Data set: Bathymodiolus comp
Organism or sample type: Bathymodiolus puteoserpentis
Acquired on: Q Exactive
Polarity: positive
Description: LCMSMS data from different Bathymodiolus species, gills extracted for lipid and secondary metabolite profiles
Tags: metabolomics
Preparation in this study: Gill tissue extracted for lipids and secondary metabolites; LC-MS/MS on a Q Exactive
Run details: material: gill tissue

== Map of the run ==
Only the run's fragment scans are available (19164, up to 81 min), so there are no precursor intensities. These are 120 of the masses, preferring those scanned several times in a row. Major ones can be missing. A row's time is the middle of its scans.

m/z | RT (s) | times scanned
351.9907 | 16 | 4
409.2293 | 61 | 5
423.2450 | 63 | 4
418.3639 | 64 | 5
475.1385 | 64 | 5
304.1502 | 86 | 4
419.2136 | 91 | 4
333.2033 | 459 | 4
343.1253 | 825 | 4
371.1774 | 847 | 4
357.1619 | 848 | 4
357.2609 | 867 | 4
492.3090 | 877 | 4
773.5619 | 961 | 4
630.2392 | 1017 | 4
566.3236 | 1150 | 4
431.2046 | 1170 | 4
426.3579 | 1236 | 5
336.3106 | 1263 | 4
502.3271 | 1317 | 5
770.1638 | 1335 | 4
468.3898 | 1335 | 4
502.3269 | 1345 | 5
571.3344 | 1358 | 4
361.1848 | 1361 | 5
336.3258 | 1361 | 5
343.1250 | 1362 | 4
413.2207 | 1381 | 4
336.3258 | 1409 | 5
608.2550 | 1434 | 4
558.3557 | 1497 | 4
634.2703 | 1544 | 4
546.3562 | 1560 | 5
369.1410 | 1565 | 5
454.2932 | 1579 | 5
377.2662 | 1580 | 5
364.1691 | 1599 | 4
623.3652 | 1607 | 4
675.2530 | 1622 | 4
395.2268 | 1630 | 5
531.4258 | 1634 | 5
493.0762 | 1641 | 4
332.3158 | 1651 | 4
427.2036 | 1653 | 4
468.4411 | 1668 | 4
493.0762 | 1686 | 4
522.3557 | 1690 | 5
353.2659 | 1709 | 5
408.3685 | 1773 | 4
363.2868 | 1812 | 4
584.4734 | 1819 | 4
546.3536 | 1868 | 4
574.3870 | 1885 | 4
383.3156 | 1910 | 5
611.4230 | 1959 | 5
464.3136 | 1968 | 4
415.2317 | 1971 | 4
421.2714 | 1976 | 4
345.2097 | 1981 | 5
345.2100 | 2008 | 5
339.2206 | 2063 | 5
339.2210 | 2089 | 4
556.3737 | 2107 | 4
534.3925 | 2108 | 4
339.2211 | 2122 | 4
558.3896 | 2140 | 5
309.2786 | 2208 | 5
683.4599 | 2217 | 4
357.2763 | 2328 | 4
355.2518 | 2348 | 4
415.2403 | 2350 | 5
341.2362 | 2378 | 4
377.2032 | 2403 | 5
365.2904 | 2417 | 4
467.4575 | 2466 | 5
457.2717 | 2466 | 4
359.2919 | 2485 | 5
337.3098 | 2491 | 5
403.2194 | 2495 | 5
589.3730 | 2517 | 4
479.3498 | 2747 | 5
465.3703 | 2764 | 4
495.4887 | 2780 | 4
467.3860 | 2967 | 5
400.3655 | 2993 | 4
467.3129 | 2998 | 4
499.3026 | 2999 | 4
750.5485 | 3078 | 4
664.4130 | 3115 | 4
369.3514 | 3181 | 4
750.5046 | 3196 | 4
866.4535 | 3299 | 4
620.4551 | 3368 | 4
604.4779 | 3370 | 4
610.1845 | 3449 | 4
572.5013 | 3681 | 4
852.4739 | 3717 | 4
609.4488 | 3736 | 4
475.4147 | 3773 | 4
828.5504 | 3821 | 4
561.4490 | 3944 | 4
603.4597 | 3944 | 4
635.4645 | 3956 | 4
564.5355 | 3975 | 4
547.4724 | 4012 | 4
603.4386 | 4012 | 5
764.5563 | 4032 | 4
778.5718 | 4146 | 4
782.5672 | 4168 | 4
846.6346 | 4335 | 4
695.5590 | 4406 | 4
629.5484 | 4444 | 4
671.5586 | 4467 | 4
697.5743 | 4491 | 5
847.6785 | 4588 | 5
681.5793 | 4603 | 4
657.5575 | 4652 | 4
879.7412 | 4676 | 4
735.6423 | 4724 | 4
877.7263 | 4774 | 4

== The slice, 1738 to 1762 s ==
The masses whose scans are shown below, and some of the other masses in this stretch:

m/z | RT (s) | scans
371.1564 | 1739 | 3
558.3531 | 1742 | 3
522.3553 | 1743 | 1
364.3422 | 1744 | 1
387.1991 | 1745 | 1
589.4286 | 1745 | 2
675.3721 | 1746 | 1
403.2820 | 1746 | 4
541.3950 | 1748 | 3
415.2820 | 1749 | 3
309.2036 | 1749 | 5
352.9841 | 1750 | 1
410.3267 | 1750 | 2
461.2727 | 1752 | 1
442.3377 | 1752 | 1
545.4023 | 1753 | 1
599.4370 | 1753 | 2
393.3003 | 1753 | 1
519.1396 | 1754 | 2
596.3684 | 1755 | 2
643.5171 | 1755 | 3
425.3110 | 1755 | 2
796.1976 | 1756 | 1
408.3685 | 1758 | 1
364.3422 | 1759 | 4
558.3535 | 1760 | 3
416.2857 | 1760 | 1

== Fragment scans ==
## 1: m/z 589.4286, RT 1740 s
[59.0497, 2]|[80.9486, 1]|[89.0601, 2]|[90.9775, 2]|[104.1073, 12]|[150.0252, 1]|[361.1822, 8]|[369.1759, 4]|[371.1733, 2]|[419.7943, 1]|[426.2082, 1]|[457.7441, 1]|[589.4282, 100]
Ion formula probably C30H62NaO9+. This scan alone may not settle the call.

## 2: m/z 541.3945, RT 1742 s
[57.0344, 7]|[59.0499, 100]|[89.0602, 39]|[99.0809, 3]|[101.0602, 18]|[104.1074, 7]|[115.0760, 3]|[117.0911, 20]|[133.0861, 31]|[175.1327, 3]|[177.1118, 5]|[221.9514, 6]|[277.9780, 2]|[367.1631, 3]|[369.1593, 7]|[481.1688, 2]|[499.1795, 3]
Likely PPG (9), CC(O)COC(C)COC(C)COC(C)COC(C)COC(C)COC(C)COC(C)COC(C)CO or a close isomer (C27H56O10, [M+H]+). Estimated probability 0.77. Likely class: Organooxygen compounds.
Chance of each structure for C27H56O10 [M+H]+: PPG (9), CC(O)COC(C)COC(C)COC(C)COC(C)COC(C)COC(C)COC(C)COC(C)CO, p=0.49 | not listed, p=0.51
Peak assignments: 177.1118: C8H17O4+ | 133.0861: C6H13O3+ | 117.0911: C6H13O2+ | 101.0602: C5H9O2+ | 89.0602: C4H9O2+ | 59.0499: C3H7O+ | 57.0344: C3H5O+

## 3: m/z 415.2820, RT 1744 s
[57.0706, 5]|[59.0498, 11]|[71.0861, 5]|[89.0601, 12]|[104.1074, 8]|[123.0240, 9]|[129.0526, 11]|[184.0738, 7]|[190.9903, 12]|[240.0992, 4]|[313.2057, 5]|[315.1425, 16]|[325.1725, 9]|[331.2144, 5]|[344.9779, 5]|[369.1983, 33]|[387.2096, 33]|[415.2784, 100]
By mass alone: 104.1074 C5H14NO+, 89.0601 C4H9O2+, 71.0861 C5H11+, 59.0498 C3H7O+, 57.0706 C4H9+. Commonly read as 104.1074 (choline), 89.0601 (polyethylene glycol unit), though other structures fit. Formula: undetermined. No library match.

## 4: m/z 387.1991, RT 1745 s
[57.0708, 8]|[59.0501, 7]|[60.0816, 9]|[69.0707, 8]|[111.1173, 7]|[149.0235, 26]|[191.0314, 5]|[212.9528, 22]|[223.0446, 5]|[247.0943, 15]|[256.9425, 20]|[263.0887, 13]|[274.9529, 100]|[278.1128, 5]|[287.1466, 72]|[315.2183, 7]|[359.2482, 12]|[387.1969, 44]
By mass alone: 111.1173 C8H15+, 69.0707 C5H9+, 60.0816 C3H10N+. Formula: undetermined. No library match.

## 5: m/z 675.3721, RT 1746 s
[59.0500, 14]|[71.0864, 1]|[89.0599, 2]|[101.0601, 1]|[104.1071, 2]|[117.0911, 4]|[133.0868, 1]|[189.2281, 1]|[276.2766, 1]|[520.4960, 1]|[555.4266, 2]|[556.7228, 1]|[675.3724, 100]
By mass alone: 133.0868 C6H13O3+, 117.0911 C6H13O2+, 104.1071 C5H14NO+, 101.0601 C5H9O2+, 89.0599 C4H9O2+, 71.0864 C5H11+, 59.0500 C3H7O+. Commonly read as 104.1071 (choline), 89.0599 (polyethylene glycol unit), though other structures fit. Formula: undetermined. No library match.

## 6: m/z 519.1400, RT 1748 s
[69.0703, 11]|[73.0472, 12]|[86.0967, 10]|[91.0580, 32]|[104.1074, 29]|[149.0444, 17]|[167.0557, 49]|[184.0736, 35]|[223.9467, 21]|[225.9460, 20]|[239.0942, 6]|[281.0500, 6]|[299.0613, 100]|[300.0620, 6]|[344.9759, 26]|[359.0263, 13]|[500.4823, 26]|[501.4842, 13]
Likely siloxane background ion. Estimated probability 0.95.

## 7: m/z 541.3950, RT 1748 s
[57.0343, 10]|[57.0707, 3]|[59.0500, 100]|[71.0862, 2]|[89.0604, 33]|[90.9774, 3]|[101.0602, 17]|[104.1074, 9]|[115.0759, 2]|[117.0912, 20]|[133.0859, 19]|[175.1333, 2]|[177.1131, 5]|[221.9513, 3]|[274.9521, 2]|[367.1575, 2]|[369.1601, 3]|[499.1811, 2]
Likely PPG (9), CC(O)COC(C)COC(C)COC(C)COC(C)COC(C)COC(C)COC(C)COC(C)CO or a close isomer (C27H56O10, [M+H]+). Estimated probability 0.77. Likely class: Organooxygen compounds.
Chance of each structure for C27H56O10 [M+H]+: PPG (9), CC(O)COC(C)COC(C)COC(C)COC(C)COC(C)COC(C)COC(C)COC(C)CO, p=0.50 | not listed, p=0.50
Peak assignments: 177.1131: C8H17O4+ | 133.0859: C6H13O3+ | 117.0912: C6H13O2+ | 101.0602: C5H9O2+ | 89.0604: C4H9O2+ | 59.0500: C3H7O+ | 57.0343: C3H5O+

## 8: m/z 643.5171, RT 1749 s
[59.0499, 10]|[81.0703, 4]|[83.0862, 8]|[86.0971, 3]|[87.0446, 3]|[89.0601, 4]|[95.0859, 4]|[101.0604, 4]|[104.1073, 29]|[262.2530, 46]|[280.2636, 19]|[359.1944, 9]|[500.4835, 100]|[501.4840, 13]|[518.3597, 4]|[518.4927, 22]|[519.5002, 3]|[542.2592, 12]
Tentatively CCCCCCCCCC=CCCC=CC(O)C(COP(=O)(O)CCN)NC(=O)CCCCCCCCCCCCCCC or a related isomer (C36H71N2O5P, [M+H]+). Estimated probability 0.52. Likely class: Sphingolipids.
Chance of each structure for C36H71N2O5P [M+H]+: CCCCCCCCCC=CCCC=CC(O)C(COP(=O)(O)CCN)NC(=O)CCCCCCCCCCCCCCC, p=0.36 | not listed, p=0.64
Peak assignments: 500.4835: C34H62NO+ | 280.2636: C18H34NO+ | 262.2530: C18H32N+ | 104.1073: C5H14NO+ | 83.0862: C6H11+ | 59.0499: C3H7O+

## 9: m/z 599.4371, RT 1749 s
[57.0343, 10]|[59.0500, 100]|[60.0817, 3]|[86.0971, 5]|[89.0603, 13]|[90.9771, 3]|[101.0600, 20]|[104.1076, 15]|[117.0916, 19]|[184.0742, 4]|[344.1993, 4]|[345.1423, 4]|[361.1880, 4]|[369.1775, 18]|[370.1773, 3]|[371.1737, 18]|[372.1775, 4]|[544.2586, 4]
Tentatively CC(O)COC(C)COC(C)COC(C)COC(C)COCC(C)OCC(C)OCC(C)OCC(C)OCC(C)O or a related isomer (C30H62O11, [M+H]+). Estimated probability 0.51. Likely class: Organooxygen compounds. This scan alone may not settle the call.
Peak assignments: 117.0916: C6H13O2+ | 101.0600: C5H9O2+ | 89.0603: C4H9O2+ | 59.0500: C3H7O+ | 57.0343: C3H5O+

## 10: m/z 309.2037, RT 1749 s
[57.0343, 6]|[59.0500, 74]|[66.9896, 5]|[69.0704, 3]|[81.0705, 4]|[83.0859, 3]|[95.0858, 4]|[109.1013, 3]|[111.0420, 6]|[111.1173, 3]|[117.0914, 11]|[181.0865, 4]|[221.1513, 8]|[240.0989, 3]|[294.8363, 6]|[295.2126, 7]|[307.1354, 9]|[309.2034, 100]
Tentatively 2,2,4-Trimethyl-1,3-pentadienol diisobutyrate, CC(C)C(=O)OCC(C)(C)C(OC(=O)C(C)C)C(C)C (C16H30O4, [M+Na]+). Estimated probability 0.51.
Chance of each structure for C16H30O4 [M+Na]+: 2,2,4-Trimethyl-1,3-pentadienol diisobutyrate, CC(C)C(=O)OCC(C)(C)C(OC(=O)C(C)C)C(C)C, p=0.51 | not listed, p=0.49
Peak assignments: 309.2034: C16H30NaO4+ (precursor) | 221.1513: C12H22NaO2+ loss of C4H8O2 | 117.0914: C6H13O2+ loss of C10H17NaO2 | 111.0420: C4H8NaO2+ loss of C12H22O2 | 95.0858: C7H11+ | 83.0859: C6H11+ | 81.0705: C6H9+ | 69.0704: C5H9+ | 59.0500: C3H7O+ | 57.0343: C3H5O+

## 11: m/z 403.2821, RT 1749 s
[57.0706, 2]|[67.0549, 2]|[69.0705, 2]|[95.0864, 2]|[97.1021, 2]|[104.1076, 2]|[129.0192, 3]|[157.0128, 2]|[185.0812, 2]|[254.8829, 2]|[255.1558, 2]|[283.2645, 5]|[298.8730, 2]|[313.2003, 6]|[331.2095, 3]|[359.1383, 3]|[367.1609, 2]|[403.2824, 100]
Composition C23H40NaO4+; not identified further. This ion alone may not settle the call.

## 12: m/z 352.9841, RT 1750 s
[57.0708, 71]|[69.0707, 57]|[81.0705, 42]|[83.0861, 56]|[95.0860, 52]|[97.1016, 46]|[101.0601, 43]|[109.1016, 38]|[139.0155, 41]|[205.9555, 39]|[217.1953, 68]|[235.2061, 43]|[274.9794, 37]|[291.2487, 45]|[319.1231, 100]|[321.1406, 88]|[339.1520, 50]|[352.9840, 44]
By mass alone: 109.1016 C8H13+, 101.0601 C5H9O2+, 97.1016 C7H13+, 95.0860 C7H11+, 83.0861 C6H11+, 81.0705 C6H9+, 69.0707 C5H9+. Formula: undetermined. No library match.

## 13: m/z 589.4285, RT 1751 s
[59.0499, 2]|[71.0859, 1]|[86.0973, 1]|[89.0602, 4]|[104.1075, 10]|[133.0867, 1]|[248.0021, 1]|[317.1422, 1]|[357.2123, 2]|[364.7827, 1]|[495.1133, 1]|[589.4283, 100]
By mass alone: 133.0867 C6H13O3+, 104.1075 C5H14NO+, 89.0602 C4H9O2+, 86.0973 C5H12N+, 71.0859 C5H11+, 59.0499 C3H7O+. Commonly read as 104.1075 (choline), 89.0602 (polyethylene glycol unit), though other structures fit. Formula: undetermined. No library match.

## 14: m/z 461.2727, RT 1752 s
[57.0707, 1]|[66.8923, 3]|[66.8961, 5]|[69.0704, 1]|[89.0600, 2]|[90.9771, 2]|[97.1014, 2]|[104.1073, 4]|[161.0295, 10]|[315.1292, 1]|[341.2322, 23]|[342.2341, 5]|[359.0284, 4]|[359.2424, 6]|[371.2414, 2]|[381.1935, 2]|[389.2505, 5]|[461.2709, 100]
Ion formula probably C21H42NaO9+. The call may need more than this one scan.

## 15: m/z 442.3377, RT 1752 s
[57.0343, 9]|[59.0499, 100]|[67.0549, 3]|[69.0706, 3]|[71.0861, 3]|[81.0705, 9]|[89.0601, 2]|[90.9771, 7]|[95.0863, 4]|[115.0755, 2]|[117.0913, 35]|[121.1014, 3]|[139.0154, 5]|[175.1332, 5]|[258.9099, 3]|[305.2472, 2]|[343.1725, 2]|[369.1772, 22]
Likely PPG (7), CC(O)COC(C)COC(C)COC(C)COC(C)COC(C)COC(C)CO or a close isomer (C21H44O8, [M+NH4]+). Estimated probability 0.89. Likely class: Organooxygen compounds.
Chance of each structure for C21H44O8 [M+NH4]+: PPG (7), CC(O)COC(C)COC(C)COC(C)COC(C)COC(C)COC(C)CO, p=0.33 | CC(O)COCC(C)OCC(C)OCC(C)OCC(C)OCC(C)OCC(C)O, p=0.06 | not listed, p=0.61
Peak assignments: 175.1332: C9H19O3+ | 117.0913: C6H13O2+ | 95.0863: C7H11+ | 81.0705: C6H9+ | 59.0499: C3H7O+ | 57.0343: C3H5O+

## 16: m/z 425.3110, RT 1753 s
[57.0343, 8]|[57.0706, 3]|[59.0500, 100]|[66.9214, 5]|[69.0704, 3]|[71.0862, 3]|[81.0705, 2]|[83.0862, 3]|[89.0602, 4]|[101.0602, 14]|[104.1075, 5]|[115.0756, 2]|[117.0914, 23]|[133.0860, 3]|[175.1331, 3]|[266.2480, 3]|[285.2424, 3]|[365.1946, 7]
Likely PPG (7), CC(O)COC(C)COC(C)COC(C)COC(C)COC(C)COC(C)CO (C21H44O8, [M+H]+). Estimated probability 0.71. Likely class: Organooxygen compounds.
Chance of each structure for C21H44O8 [M+H]+: PPG (7), CC(O)COC(C)COC(C)COC(C)COC(C)COC(C)COC(C)CO, p=0.71 | not listed, p=0.29
Peak assignments: 117.0914: C6H13O2+ | 101.0602: C5H9O2+ | 89.0602: C4H9O2+ (*COC(C)CO) | 59.0500: C3H7O+ | 57.0343: C3H5O+

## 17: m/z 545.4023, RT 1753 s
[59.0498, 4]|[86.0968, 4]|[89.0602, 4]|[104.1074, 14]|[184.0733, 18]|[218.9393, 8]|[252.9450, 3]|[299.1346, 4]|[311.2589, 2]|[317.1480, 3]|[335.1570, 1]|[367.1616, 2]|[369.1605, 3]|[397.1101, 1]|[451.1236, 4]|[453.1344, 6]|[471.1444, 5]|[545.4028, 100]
By mass alone: 104.1074 C5H14NO+, 89.0602 C4H9O2+, 86.0968 C5H12N+, 59.0498 C3H7O+. Commonly read as 104.1074 (choline), 89.0602 (polyethylene glycol unit), though other structures fit. Formula: undetermined. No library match.

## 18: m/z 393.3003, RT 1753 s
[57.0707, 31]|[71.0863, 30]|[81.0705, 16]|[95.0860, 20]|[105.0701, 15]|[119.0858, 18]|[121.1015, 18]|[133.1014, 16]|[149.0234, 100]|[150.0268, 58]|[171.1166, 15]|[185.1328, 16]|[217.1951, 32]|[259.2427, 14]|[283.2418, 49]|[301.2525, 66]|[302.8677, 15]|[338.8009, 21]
C24H41O4+; most likely C24H40O4 as [M+H]+. No structure assigned. Estimated probability 0.81.
Peak assignments: 301.2525: C21H33O+ loss of C3H8O3 | 259.2427: C19H31+ loss of C5H10O4 | 217.1951: C16H25+ loss of C8H16O4 | 185.1328: C14H17+ | 171.1166: C13H15+ | 149.0234: C8H5O3+ | 133.1014: C10H13+ | 121.1015: C9H13+ | 119.0858: C9H11+ | 105.0701: C8H9+ | 95.0860: C7H11+ | 81.0705: C6H9+ | 71.0863: C5H11+ | 57.0707: C4H9+

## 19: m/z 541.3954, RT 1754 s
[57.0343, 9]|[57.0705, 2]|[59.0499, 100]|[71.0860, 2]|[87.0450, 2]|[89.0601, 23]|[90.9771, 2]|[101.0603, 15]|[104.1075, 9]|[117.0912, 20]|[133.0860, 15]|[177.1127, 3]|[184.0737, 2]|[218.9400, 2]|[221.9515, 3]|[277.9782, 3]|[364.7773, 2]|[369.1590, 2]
Likely PPG (9), CC(O)COC(C)COC(C)COC(C)COC(C)COC(C)COC(C)COC(C)COC(C)CO or a close isomer (C27H56O10, [M+H]+). Estimated probability 0.77. Likely class: Organooxygen compounds.
Chance of each structure for C27H56O10 [M+H]+: PPG (9), CC(O)COC(C)COC(C)COC(C)COC(C)COC(C)COC(C)COC(C)COC(C)CO, p=0.49 | not listed, p=0.51
Peak assignments: 133.0860: C6H13O3+ | 117.0912: C6H13O2+ | 101.0603: C5H9O2+ | 89.0601: C4H9O2+ | 59.0499: C3H7O+ | 57.0343: C3H5O+

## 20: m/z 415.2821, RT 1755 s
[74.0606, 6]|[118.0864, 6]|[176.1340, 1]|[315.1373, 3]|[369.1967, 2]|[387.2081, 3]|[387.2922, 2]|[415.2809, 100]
Appears at about the same time as scan 18, and together they fit one molecule, C24H40O4, as [M+H]+ there and [M+Na]+ here. So this ion is probably C24H40NaO4+.

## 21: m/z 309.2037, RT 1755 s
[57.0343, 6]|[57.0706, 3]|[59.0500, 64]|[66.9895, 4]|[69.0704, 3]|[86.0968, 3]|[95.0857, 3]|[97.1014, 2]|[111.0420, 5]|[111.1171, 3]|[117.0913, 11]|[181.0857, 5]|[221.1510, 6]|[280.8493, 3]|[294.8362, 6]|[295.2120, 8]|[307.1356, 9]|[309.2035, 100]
C16H30NaO4+; most likely C16H30O4 as [M+Na]+. No structure assigned. Estimated probability 0.80.
Chance of each structure for C16H30O4 [M+Na]+: 3-butanoyloxydodecanoic acid, CCCCCCCCCC(CC(=O)O)OC(=O)CCC, p=0.11 | not listed, p=0.89
Peak assignments: 309.2035: C16H30NaO4+ (precursor) | 117.0913: C6H13O2+ loss of C10H17NaO2 | 111.1171: C8H15+ loss of C8H15NaO4 | 111.0420: C4H8NaO2+ loss of C12H22O2 | 95.0857: C7H11+ | 69.0704: C5H9+ | 59.0500: C3H7O+ | 57.0706: C4H9+ | 57.0343: C3H5O+

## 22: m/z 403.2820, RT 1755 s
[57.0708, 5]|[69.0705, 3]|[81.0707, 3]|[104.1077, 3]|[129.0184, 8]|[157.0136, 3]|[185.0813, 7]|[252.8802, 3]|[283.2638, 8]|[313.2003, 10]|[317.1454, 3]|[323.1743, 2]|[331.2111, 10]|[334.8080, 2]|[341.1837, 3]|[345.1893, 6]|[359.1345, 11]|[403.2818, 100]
Composition C23H40NaO4+; not identified further. This ion alone may not settle the call.

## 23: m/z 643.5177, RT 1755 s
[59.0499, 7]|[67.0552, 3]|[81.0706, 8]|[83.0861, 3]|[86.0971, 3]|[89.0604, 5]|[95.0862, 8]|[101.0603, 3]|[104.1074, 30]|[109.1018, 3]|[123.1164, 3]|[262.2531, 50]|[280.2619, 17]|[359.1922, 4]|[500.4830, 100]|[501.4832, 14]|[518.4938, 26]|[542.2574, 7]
Tentatively CCCCCCCCCC=CCCC=CC(O)C(COP(=O)(O)CCN)NC(=O)CCCCCCCCCCCCCCC or a related isomer (C36H71N2O5P, [M+H]+). Estimated probability 0.52. Likely class: Sphingolipids.
Chance of each structure for C36H71N2O5P [M+H]+: CCCCCCCCCC=CCCC=CC(O)C(COP(=O)(O)CCN)NC(=O)CCCCCCCCCCCCCCC, p=0.37 | not listed, p=0.63
Peak assignments: 518.4938: C34H64NO2+ loss of C2H8NO3P | 500.4830: C34H62NO+ | 262.2531: C18H32N+ | 104.1074: C5H14NO+ | 95.0862: C7H11+ | 81.0706: C6H9+ | 59.0499: C3H7O+

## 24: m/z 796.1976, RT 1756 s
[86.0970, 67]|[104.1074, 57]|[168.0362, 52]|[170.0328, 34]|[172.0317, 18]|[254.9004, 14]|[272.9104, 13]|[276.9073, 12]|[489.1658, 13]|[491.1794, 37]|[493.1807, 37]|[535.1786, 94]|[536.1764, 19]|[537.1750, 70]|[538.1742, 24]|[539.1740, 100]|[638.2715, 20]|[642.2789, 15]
By mass alone: 104.1074 C5H14NO+, 86.0970 C5H12N+. Commonly read as 104.1074 (choline), though other structures fit. Formula: undetermined. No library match.

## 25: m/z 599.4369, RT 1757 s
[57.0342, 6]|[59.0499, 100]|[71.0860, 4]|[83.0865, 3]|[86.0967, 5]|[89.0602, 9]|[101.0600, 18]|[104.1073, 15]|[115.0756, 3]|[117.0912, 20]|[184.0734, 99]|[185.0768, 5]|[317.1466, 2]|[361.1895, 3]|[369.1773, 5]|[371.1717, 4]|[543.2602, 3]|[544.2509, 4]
By mass alone: 117.0912 C6H13O2+, 104.1073 C5H14NO+, 101.0600 C5H9O2+, 89.0602 C4H9O2+, 86.0967 C5H12N+, 59.0499 C3H7O+, 57.0342 C3H5O+. Commonly read as 104.1073 (choline), though other structures fit. Formula: undetermined. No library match.

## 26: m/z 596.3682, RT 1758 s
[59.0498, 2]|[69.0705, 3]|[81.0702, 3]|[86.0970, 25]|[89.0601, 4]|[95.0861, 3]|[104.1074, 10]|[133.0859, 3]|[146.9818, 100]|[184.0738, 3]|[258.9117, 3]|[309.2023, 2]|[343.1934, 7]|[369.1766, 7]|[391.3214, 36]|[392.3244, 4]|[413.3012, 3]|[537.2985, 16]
C30H56NNaO7P+; most likely C30H56NO7P as [M+Na]+. No structure assigned. Estimated probability 0.92. Likely class: Glycerophospholipids.
Peak assignments: 537.2985: C27H47NaO7P+ loss of C3H9N | 391.3214: C25H43O3+ | 146.9818: C2H5NaO4P+ | 104.1074: C5H14NO+ | 86.0970: C5H12N+

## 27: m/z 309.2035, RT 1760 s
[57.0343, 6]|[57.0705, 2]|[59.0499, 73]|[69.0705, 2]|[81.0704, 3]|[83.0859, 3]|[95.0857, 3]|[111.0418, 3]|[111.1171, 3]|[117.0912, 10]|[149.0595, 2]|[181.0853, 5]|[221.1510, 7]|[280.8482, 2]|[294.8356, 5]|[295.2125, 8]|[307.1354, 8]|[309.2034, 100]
Tentatively 2,2,4-Trimethyl-1,3-pentadienol diisobutyrate, CC(C)C(=O)OCC(C)(C)C(OC(=O)C(C)C)C(C)C (C16H30O4, [M+Na]+). Estimated probability 0.51.
Chance of each structure for C16H30O4 [M+Na]+: 2,2,4-Trimethyl-1,3-pentadienol diisobutyrate, CC(C)C(=O)OCC(C)(C)C(OC(=O)C(C)C)C(C)C, p=0.51 | not listed, p=0.49
Peak assignments: 309.2034: C16H30NaO4+ (precursor) | 221.1510: C12H22NaO2+ loss of C4H8O2 | 117.0912: C6H13O2+ loss of C10H17NaO2 | 111.1171: C8H15+ loss of C8H15NaO4 | 111.0418: C4H8NaO2+ loss of C12H22O2 | 83.0859: C6H11+ | 59.0499: C3H7O+ | 57.0343: C3H5O+

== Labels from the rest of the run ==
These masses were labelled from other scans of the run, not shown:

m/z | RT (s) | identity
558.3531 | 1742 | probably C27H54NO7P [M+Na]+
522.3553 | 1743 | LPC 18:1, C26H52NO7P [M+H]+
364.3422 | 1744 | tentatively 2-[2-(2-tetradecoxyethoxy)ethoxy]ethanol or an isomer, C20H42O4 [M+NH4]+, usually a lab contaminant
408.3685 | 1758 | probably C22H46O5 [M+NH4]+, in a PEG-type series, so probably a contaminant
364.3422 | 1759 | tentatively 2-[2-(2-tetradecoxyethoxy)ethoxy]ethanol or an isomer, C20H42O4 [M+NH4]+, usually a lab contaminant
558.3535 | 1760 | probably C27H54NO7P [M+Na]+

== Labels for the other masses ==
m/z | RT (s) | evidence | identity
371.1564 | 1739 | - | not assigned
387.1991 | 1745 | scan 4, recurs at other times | not assigned (perhaps background, or a peak's tail)
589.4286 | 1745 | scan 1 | tentatively C30H62NaO9+
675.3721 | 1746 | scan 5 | not assigned
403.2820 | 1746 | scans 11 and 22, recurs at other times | probably C23H40NaO4+ (perhaps background, or a peak's tail)
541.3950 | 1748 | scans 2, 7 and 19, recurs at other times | likely PPG (9) or an isomer, C27H56O10 [M+H]+, usually a lab contaminant (perhaps background, or a peak's tail)
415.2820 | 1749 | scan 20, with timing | probably [M+Na]+ of the molecule that gives 393.3003 (C24H40O4)
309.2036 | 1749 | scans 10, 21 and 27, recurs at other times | tentatively 2,2,4-Trimethyl-1,3-pentadienol diisobutyrate, C16H30O4 [M+Na]+, usually a lab contaminant (perhaps background, or a peak's tail)
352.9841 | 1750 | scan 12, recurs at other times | not assigned (perhaps background, or a peak's tail)
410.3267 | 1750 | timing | probably [M+NH4]+ of the molecule that gives 393.3003 (C24H40O4)
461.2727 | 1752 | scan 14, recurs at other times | tentatively C21H42NaO9+ (perhaps background, or a peak's tail)
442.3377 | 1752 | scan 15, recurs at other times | likely PPG (7) or an isomer, C21H44O8 [M+NH4]+, usually a lab contaminant (perhaps background, or a peak's tail)
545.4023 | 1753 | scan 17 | not assigned
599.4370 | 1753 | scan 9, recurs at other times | tentatively CC(O)COC(C)COC(C)COC(C)COC(C)COCC(C)OCC(C)OCC(C)OCC(C)OCC(C)O or an isomer, C30H62O11 [M+H]+, usually a lab contaminant (perhaps background, or a peak's tail)
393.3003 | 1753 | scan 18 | probably C24H40O4 [M+H]+
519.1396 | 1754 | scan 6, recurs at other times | probably a siloxane background ion (perhaps background, or a peak's tail)
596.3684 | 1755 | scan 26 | probably C30H56NO7P [M+Na]+
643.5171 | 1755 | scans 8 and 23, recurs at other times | tentatively CCCCCCCCCC=CCCC=CC(O)C(COP(=O)(O)CCN)NC(=O)CCCCCCCCCCCCCCC or an isomer, C36H71N2O5P [M+H]+ (perhaps background, or a peak's tail)
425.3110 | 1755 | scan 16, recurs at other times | likely PPG (7), C21H44O8 [M+H]+, usually a lab contaminant (perhaps background, or a peak's tail)
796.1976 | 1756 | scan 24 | not assigned
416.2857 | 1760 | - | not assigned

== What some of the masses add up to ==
- At 1753 s, 3 masses probably come from one molecule, C24H40O4: 393.3003 [M+H]+, 415.2820 [M+Na]+ and 410.3267 [M+NH4]+.